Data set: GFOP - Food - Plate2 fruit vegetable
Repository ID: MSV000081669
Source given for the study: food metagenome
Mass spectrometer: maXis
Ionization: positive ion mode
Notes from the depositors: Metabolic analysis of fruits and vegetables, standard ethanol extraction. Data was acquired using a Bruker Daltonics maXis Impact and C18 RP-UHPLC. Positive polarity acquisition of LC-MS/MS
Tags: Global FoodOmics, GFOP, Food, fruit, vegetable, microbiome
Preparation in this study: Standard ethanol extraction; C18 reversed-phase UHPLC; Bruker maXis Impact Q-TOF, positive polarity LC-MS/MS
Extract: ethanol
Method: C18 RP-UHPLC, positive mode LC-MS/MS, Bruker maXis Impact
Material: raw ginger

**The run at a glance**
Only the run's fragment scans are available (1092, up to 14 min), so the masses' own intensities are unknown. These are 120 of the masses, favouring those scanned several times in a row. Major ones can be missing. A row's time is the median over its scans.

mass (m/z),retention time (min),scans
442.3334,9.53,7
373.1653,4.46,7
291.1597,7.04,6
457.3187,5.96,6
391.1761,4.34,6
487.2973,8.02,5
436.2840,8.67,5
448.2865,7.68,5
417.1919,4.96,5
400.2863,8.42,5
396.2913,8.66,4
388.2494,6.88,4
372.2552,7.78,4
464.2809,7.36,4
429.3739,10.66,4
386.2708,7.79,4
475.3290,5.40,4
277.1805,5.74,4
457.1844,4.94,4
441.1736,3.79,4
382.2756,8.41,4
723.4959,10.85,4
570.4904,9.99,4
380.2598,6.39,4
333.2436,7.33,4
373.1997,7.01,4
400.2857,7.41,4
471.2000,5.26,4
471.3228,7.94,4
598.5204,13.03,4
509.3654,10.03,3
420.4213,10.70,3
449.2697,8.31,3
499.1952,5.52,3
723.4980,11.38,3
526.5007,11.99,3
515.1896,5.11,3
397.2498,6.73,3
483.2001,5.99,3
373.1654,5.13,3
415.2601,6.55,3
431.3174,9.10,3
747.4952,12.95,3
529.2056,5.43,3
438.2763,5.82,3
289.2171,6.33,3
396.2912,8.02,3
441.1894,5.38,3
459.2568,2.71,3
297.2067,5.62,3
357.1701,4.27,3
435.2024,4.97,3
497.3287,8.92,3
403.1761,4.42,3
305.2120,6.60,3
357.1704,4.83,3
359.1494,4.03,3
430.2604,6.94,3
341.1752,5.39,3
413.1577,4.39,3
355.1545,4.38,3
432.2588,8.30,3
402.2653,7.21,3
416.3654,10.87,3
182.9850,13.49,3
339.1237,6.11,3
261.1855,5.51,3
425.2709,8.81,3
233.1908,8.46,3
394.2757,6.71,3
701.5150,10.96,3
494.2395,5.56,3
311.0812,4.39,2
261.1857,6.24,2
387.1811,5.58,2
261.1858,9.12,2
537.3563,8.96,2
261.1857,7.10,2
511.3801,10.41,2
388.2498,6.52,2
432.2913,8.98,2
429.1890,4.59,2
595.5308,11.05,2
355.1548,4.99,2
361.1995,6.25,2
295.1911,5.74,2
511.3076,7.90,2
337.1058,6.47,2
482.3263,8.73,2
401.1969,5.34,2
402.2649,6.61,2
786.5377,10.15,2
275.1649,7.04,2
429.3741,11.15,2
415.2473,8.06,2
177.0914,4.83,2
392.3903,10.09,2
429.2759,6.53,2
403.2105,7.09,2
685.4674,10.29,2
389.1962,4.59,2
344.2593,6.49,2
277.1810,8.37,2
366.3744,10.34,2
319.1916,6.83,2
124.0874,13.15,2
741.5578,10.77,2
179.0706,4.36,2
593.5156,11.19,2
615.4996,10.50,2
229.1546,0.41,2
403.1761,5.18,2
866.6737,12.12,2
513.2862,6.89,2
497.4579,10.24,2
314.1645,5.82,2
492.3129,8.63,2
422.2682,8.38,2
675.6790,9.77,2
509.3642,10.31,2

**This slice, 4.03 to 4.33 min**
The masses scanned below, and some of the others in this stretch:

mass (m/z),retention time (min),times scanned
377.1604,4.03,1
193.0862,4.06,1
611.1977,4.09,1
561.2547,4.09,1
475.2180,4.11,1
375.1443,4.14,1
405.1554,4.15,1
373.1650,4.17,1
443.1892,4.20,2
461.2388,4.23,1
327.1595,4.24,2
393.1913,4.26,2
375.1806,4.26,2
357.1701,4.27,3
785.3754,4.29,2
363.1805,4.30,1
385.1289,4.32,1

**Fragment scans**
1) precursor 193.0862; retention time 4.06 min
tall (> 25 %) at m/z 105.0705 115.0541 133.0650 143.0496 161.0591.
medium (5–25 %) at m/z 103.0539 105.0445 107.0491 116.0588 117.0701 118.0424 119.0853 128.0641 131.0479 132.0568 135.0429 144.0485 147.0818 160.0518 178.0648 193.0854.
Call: The ion is C11H13O3+. Likely class: Cinnamic acids and derivatives.
Annotated peaks: 103.0539 C8H7+ | 105.0705 C8H9+ | 107.0491 C7H7O+ | 115.0541 C9H7+ | 117.0701 C9H9+ | 119.0853 C9H11+ | 132.0568 C9H8O+• | 133.0650 C9H9O+ | 143.0496 C10H7O+ | 147.0818 C10H11O+ | 193.0854 precursor

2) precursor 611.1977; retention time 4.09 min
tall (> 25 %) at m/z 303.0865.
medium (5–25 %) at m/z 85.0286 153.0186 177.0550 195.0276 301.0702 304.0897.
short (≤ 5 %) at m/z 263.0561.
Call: Tentatively Hesperidin, COc1ccc(C2CC(=O)c3c(O)cc(OC4OC(COC5OC(C)C(O)C(O)C5O)C(O)C(O)C4O)cc3O2)cc1O or a related isomer (C28H34O15, [M+H]+). Likely class: Flavonoids.
Annotated peaks: 85.0286 C4H5O2+ | 153.0186 C7H5O4+ | 177.0550 C10H9O3+ | 263.0561 C13H11O6+ | 301.0702 C16H13O6+ | 303.0865 C16H15O6+

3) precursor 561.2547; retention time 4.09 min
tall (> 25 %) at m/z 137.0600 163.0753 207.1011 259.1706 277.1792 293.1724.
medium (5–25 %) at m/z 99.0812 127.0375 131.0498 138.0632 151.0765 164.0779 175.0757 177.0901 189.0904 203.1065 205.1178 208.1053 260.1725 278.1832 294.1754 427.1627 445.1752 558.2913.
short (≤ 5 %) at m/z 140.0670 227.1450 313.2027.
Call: Low-mass fragments fit 151.0765 C9H11O2+, 99.0812 C6H11O+.

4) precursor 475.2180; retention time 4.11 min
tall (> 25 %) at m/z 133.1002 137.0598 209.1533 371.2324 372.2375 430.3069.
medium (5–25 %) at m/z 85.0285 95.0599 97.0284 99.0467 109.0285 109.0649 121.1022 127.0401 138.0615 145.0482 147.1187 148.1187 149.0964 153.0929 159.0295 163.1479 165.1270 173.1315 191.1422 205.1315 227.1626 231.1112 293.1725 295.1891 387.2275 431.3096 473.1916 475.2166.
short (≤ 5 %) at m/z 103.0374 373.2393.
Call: Ion formula probably C22H35O11+. A better scan would help confirm this. Some main peaks are unassigned, so the spectrum may be mixed.

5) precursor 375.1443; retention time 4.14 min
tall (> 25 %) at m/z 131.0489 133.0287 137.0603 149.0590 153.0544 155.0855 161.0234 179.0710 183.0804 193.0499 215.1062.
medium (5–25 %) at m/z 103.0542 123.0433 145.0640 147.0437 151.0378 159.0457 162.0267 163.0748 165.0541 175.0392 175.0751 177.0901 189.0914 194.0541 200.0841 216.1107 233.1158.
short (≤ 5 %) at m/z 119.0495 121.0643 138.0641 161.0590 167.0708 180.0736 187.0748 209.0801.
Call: Ion formula probably C20H23O7+.
Annotated peaks: 103.0542 C8H7+ | 119.0495 C8H7O+ | 121.0643 C8H9O+ | 131.0489 C9H7O+ | 133.0287 C8H5O2+ | 147.0437 C9H7O2+ | 153.0544 C8H9O3+ | 155.0855 C12H11+ | 161.0234 C9H5O3+ | 165.0541 C9H9O3+ | 167.0708 C9H11O3+ | 175.0392 C10H7O3+ | 175.0751 C11H11O2+ | 179.0710 C10H11O3+ | 183.0804 C13H11O+ | 189.0914 C12H13O2+ | 193.0499 C10H9O4+

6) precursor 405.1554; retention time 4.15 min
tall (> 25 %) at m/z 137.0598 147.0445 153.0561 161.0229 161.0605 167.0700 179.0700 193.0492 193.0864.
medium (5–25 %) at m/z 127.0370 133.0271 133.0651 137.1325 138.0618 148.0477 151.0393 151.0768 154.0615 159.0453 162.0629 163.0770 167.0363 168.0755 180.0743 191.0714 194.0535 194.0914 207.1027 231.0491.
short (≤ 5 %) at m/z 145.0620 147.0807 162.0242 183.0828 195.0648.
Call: Ion C21H25O8+, likely [M+H]+ of C21H24O8; structure open.
Annotated peaks: 133.0651 C9H9O+ | 137.1325 C10H17+ | 147.0445 C9H7O2+ | 147.0807 C10H11O+ | 151.0393 C8H7O3+ | 159.0453 C10H7O2+ | 161.0229 C9H5O3+ | 161.0605 C10H9O2+ | 167.0700 C9H11O3+ | 179.0700 C10H11O3+ | 191.0714 C11H11O3+ | 193.0492 C10H9O4+ | 193.0864 C11H13O3+ | 195.0648 C10H11O4+ | 207.1027 C12H15O3+

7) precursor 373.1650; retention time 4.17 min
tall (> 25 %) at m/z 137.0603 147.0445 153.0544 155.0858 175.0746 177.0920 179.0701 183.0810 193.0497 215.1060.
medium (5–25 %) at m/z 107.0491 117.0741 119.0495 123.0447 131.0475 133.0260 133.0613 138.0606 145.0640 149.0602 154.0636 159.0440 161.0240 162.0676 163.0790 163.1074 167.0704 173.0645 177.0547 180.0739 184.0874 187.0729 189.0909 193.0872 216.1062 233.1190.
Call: Ion C21H25O6+, likely [M+H]+ of C21H24O6; structure open.
Annotated peaks: 107.0491 C7H7O+ | 119.0495 C8H7O+ | 123.0447 C7H7O2+ | 147.0445 C9H7O2+ | 149.0602 C9H9O2+ | 153.0544 C8H9O3+ | 155.0858 C12H11+ | 159.0440 C10H7O2+ | 161.0240 C9H5O3+ | 167.0704 C9H11O3+ | 177.0547 C10H9O3+ | 177.0920 C11H13O2+ | 179.0701 C10H11O3+ | 183.0810 C13H11O+ | 189.0909 C12H13O2+ | 193.0497 C10H9O4+ | 193.0872 C11H13O3+

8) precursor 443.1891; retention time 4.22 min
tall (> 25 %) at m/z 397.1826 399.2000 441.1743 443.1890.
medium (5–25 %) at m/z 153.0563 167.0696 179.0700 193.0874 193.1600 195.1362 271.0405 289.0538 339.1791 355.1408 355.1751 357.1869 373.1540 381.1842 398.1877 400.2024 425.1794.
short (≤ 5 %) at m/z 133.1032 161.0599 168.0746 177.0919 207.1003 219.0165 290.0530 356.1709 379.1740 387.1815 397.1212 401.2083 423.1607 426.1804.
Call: Ion C19H32NaO10+, likely [M+Na]+ of C19H32O10; structure open. A better scan would help confirm this.
Annotated peaks: 161.0599 C10H9O2+ | 177.0919 C11H13O2+ | 179.0700 C10H11O3+ | 193.0874 C11H13O3+ | 193.1600 C13H21O+ | 195.1362 C10H20NaO2+ | 207.1003 C10H16NaO3+ | 289.0538 C9H14NaO9+ | 339.1791 C16H28NaO6+ | 355.1408 C17H23O8+ | 379.1740 C18H28NaO7+ | 397.1826 C18H30NaO8+ | 399.2000 C18H32NaO8+ | 425.1794 C19H30NaO9+ | 443.1890 precursor

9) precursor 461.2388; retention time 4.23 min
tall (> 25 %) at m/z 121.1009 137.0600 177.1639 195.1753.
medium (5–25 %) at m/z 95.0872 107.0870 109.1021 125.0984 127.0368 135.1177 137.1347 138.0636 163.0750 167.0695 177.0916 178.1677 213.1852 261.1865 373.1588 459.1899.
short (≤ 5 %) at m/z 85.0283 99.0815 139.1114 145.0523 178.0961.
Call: Ion C22H37O10+, likely [M+H]+ of C22H36O10; structure open.
Annotated peaks: 85.0283 C4H5O2+ | 99.0815 C6H11O+ | 109.1021 C8H13+ | 121.1009 C9H13+ | 135.1177 C10H15+ | 139.1114 C9H15O+ | 163.0750 C10H11O2+ | 177.0916 C11H13O2+ | 177.1639 C13H21+ | 195.1753 C13H23O+ | 213.1852 C13H25O2+ | 261.1865 C17H25O2+

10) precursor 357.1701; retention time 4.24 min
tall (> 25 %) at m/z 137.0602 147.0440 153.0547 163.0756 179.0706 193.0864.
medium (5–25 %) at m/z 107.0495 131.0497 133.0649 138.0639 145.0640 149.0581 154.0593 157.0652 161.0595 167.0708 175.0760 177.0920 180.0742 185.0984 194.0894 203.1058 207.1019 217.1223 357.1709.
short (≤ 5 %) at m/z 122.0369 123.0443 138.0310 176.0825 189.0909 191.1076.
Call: The ion is C21H25O5+.
Annotated peaks: 107.0495 C7H7O+ | 123.0443 C7H7O2+ | 131.0497 C9H7O+ | 133.0649 C9H9O+ | 147.0440 C9H7O2+ | 153.0547 C8H9O3+ | 157.0652 C11H9O+ | 161.0595 C10H9O2+ | 163.0756 C10H11O2+ | 167.0708 C9H11O3+ | 175.0760 C11H11O2+ | 177.0920 C11H13O2+ | 179.0706 C10H11O3+ | 189.0909 C12H13O2+ | 191.1076 C12H15O2+ | 193.0864 C11H13O3+ | 207.1019 C12H15O3+ | 217.1223 C14H17O2+ | 357.1709 precursor

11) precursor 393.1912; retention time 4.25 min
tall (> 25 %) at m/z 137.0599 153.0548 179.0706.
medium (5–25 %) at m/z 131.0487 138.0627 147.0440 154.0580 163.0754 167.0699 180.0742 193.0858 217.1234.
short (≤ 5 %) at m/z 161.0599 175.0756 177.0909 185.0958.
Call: [M+H]+ of C21H28O7; best candidate, uncertain: COc1cc(CCC(O)CC(O)CCc2cc(O)c(O)c(OC)c2)ccc1O. Likely class: Diarylheptanoids.
Annotated peaks: 131.0487 C9H7O+ | 147.0440 C9H7O2+ | 153.0548 C8H9O3+ | 161.0599 C10H9O2+ | 163.0754 C10H11O2+ | 167.0699 C9H11O3+ | 175.0756 C11H11O2+ | 177.0909 C11H13O2+ | 179.0706 C10H11O3+ | 185.0958 C13H13O+ | 193.0858 C11H13O3+ | 217.1234 C14H17O2+
Structure candidates for C21H28O7 [M+H]+, most likely first: COc1cc(CCC(O)CC(O)CCc2cc(O)c(O)c(OC)c2)ccc1O 56% | COc1ccc(CCC(O)CC(O)CCc2cc(O)c(O)c(OC)c2)cc1O 6% | not listed 38%

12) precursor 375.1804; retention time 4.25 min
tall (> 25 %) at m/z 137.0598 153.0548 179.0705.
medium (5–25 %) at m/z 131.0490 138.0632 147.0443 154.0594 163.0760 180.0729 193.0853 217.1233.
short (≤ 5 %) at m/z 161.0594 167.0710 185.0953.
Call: Appears at about the same time as scan 11, and together they fit one molecule, C21H28O7, as [M+H]+ there and [M+H-H2O]+ here. From this scan alone: Tentatively Hexahydrocurcumin, COc1cc(CCC(=O)CC(O)CCc2ccc(O)c(OC)c2)ccc1O or a related isomer (C21H26O6, [M+H]+). Likely class: Diarylheptanoids.
Annotated peaks: 131.0490 C9H7O+ | 147.0443 C9H7O2+ | 153.0548 C8H9O3+ | 161.0594 C10H9O2+ | 163.0760 C10H11O2+ | 167.0710 C9H11O3+ | 179.0705 C10H11O3+ | 217.1233 C14H17O2+

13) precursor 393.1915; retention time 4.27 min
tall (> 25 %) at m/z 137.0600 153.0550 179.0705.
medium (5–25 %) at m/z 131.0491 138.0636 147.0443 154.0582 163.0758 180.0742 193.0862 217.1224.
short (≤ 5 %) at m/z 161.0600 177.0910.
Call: [M+H]+ of C21H28O7; best candidate, uncertain: COc1cc(CCC(O)CC(O)CCc2cc(O)c(O)c(OC)c2)ccc1O. Likely class: Diarylheptanoids.
Annotated peaks: 131.0491 C9H7O+ | 147.0443 C9H7O2+ | 153.0550 C8H9O3+ | 161.0600 C10H9O2+ | 163.0758 C10H11O2+ | 177.0910 C11H13O2+ | 179.0705 C10H11O3+ | 193.0862 C11H13O3+ | 217.1224 C14H17O2+
Structure candidates for C21H28O7 [M+H]+, most likely first: COc1cc(CCC(O)CC(O)CCc2cc(O)c(O)c(OC)c2)ccc1O 56% | COc1ccc(CCC(O)CC(O)CCc2cc(O)c(O)c(OC)c2)cc1O 6% | not listed 38%

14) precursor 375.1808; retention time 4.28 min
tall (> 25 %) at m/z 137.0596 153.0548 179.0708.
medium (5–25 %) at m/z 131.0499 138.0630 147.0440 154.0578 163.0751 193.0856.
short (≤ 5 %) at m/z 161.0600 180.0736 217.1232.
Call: Appears at about the same time as scan 11, and the two masses fit one molecule, C21H28O7, as [M+H]+ there and [M+H-H2O]+ here. Without that clue: Tentatively Hexahydrocurcumin, COc1cc(CCC(=O)CC(O)CCc2ccc(O)c(OC)c2)ccc1O or a related isomer (C21H26O6, [M+H]+). Likely class: Diarylheptanoids.
Annotated peaks: 131.0499 C9H7O+ | 147.0440 C9H7O2+ | 153.0548 C8H9O3+ | 161.0600 C10H9O2+ | 163.0751 C10H11O2+ | 179.0708 C10H11O3+ | 193.0856 C11H13O3+ | 217.1232 C14H17O2+

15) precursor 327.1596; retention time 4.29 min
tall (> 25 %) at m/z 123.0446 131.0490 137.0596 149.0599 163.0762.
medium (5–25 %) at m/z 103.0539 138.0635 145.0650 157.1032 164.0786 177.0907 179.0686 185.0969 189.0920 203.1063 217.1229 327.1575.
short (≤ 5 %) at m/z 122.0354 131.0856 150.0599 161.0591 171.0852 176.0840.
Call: The ion is C20H23O4+.
Annotated peaks: 103.0539 C8H7+ | 123.0446 C7H7O2+ | 131.0490 C9H7O+ | 131.0856 C10H11+ | 145.0650 C10H9O+ | 149.0599 C9H9O2+ | 163.0762 C10H11O2+ | 177.0907 C11H13O2+ | 185.0969 C13H13O+ | 189.0920 C12H13O2+ | 203.1063 C13H15O2+ | 217.1229 C14H17O2+ | 327.1575 precursor

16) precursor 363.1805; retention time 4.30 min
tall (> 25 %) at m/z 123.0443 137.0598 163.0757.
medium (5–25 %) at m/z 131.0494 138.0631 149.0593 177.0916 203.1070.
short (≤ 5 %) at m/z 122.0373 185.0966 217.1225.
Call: Tentatively COc1cc(CCC(O)CC(O)CCc2ccc(O)c(O)c2)ccc1O or a related isomer (C20H26O6, [M+H]+).
Annotated peaks: 123.0443 C7H7O2+ | 131.0494 C9H7O+ | 149.0593 C9H9O2+ | 163.0757 C10H11O2+ | 177.0916 C11H13O2+ | 185.0966 C13H13O+ | 203.1070 C13H15O2+ | 217.1225 C14H17O2+
Structure candidates for C20H26O6 [M+H]+, most likely first: COc1cc(CCC(O)CC(O)CCc2ccc(O)c(O)c2)ccc1O 39% | Secoisolariciresinol, COc1cc(CC(CO)C(CO)Cc2ccc(O)c(OC)c2)ccc1O 5% | not listed 56%

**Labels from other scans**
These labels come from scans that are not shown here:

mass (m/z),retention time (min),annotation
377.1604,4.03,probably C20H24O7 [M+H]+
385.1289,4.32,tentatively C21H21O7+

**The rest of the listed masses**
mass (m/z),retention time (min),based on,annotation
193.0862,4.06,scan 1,C11H13O3+
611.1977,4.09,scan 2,"tentatively Hesperidin or an isomer, C28H34O15 [M+H]+"
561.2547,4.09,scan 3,unknown
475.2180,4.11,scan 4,tentatively C22H35O11+ (the spectrum may be mixed)
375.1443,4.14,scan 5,tentatively C20H23O7+
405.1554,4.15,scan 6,probably C21H24O8 [M+H]+
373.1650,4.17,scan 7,probably C21H24O6 [M+H]+
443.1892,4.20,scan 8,probably C19H32O10 [M+Na]+
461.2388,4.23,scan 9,probably C22H36O10 [M+H]+
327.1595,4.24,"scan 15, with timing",probably [M+H-2H2O]+ of the molecule that gives 363.1805 (tentatively COc1cc(CCC(O)CC(O)CCc2ccc(O)c(O)c2)ccc1O or an isomer)
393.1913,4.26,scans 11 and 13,"tentatively COc1cc(CCC(O)CC(O)CCc2cc(O)c(O)c(OC)c2)ccc1O, C21H28O7 [M+H]+"
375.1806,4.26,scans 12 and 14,"tentatively Hexahydrocurcumin or an isomer, C21H26O6 [M+H]+"
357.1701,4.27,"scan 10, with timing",probably [M+H-H2O]+ of the molecule that gives 375.1806 (tentatively Hexahydrocurcumin or an isomer)
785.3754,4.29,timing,probably [2M+H]+ of the molecule that gives 393.1913 (tentatively COc1cc(CCC(O)CC(O)CCc2cc(O)c(O)c(OC)c2)ccc1O)
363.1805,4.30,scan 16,"tentatively COc1cc(CCC(O)CC(O)CCc2ccc(O)c(O)c2)ccc1O or an isomer, C20H26O6 [M+H]+"

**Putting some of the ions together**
- At 4.26 min, 2 masses probably come from one molecule, tentatively COc1cc(CCC(O)CC(O)CCc2cc(O)c(O)c(OC)c2)ccc1O (C21H28O7): 393.1913 [M+H]+ and 785.3754 [2M+H]+.
- At 4.26 min, 2 masses probably come from one molecule, tentatively Hexahydrocurcumin or an isomer (C21H26O6): 375.1806 [M+H]+ and 357.1701 [M+H-H2O]+.
- At 4.30 min, 2 masses probably come from one molecule, tentatively COc1cc(CCC(O)CC(O)CCc2ccc(O)c(O)c2)ccc1O or an isomer (C20H26O6): 363.1805 [M+H]+ and 327.1595 [M+H-2H2O]+.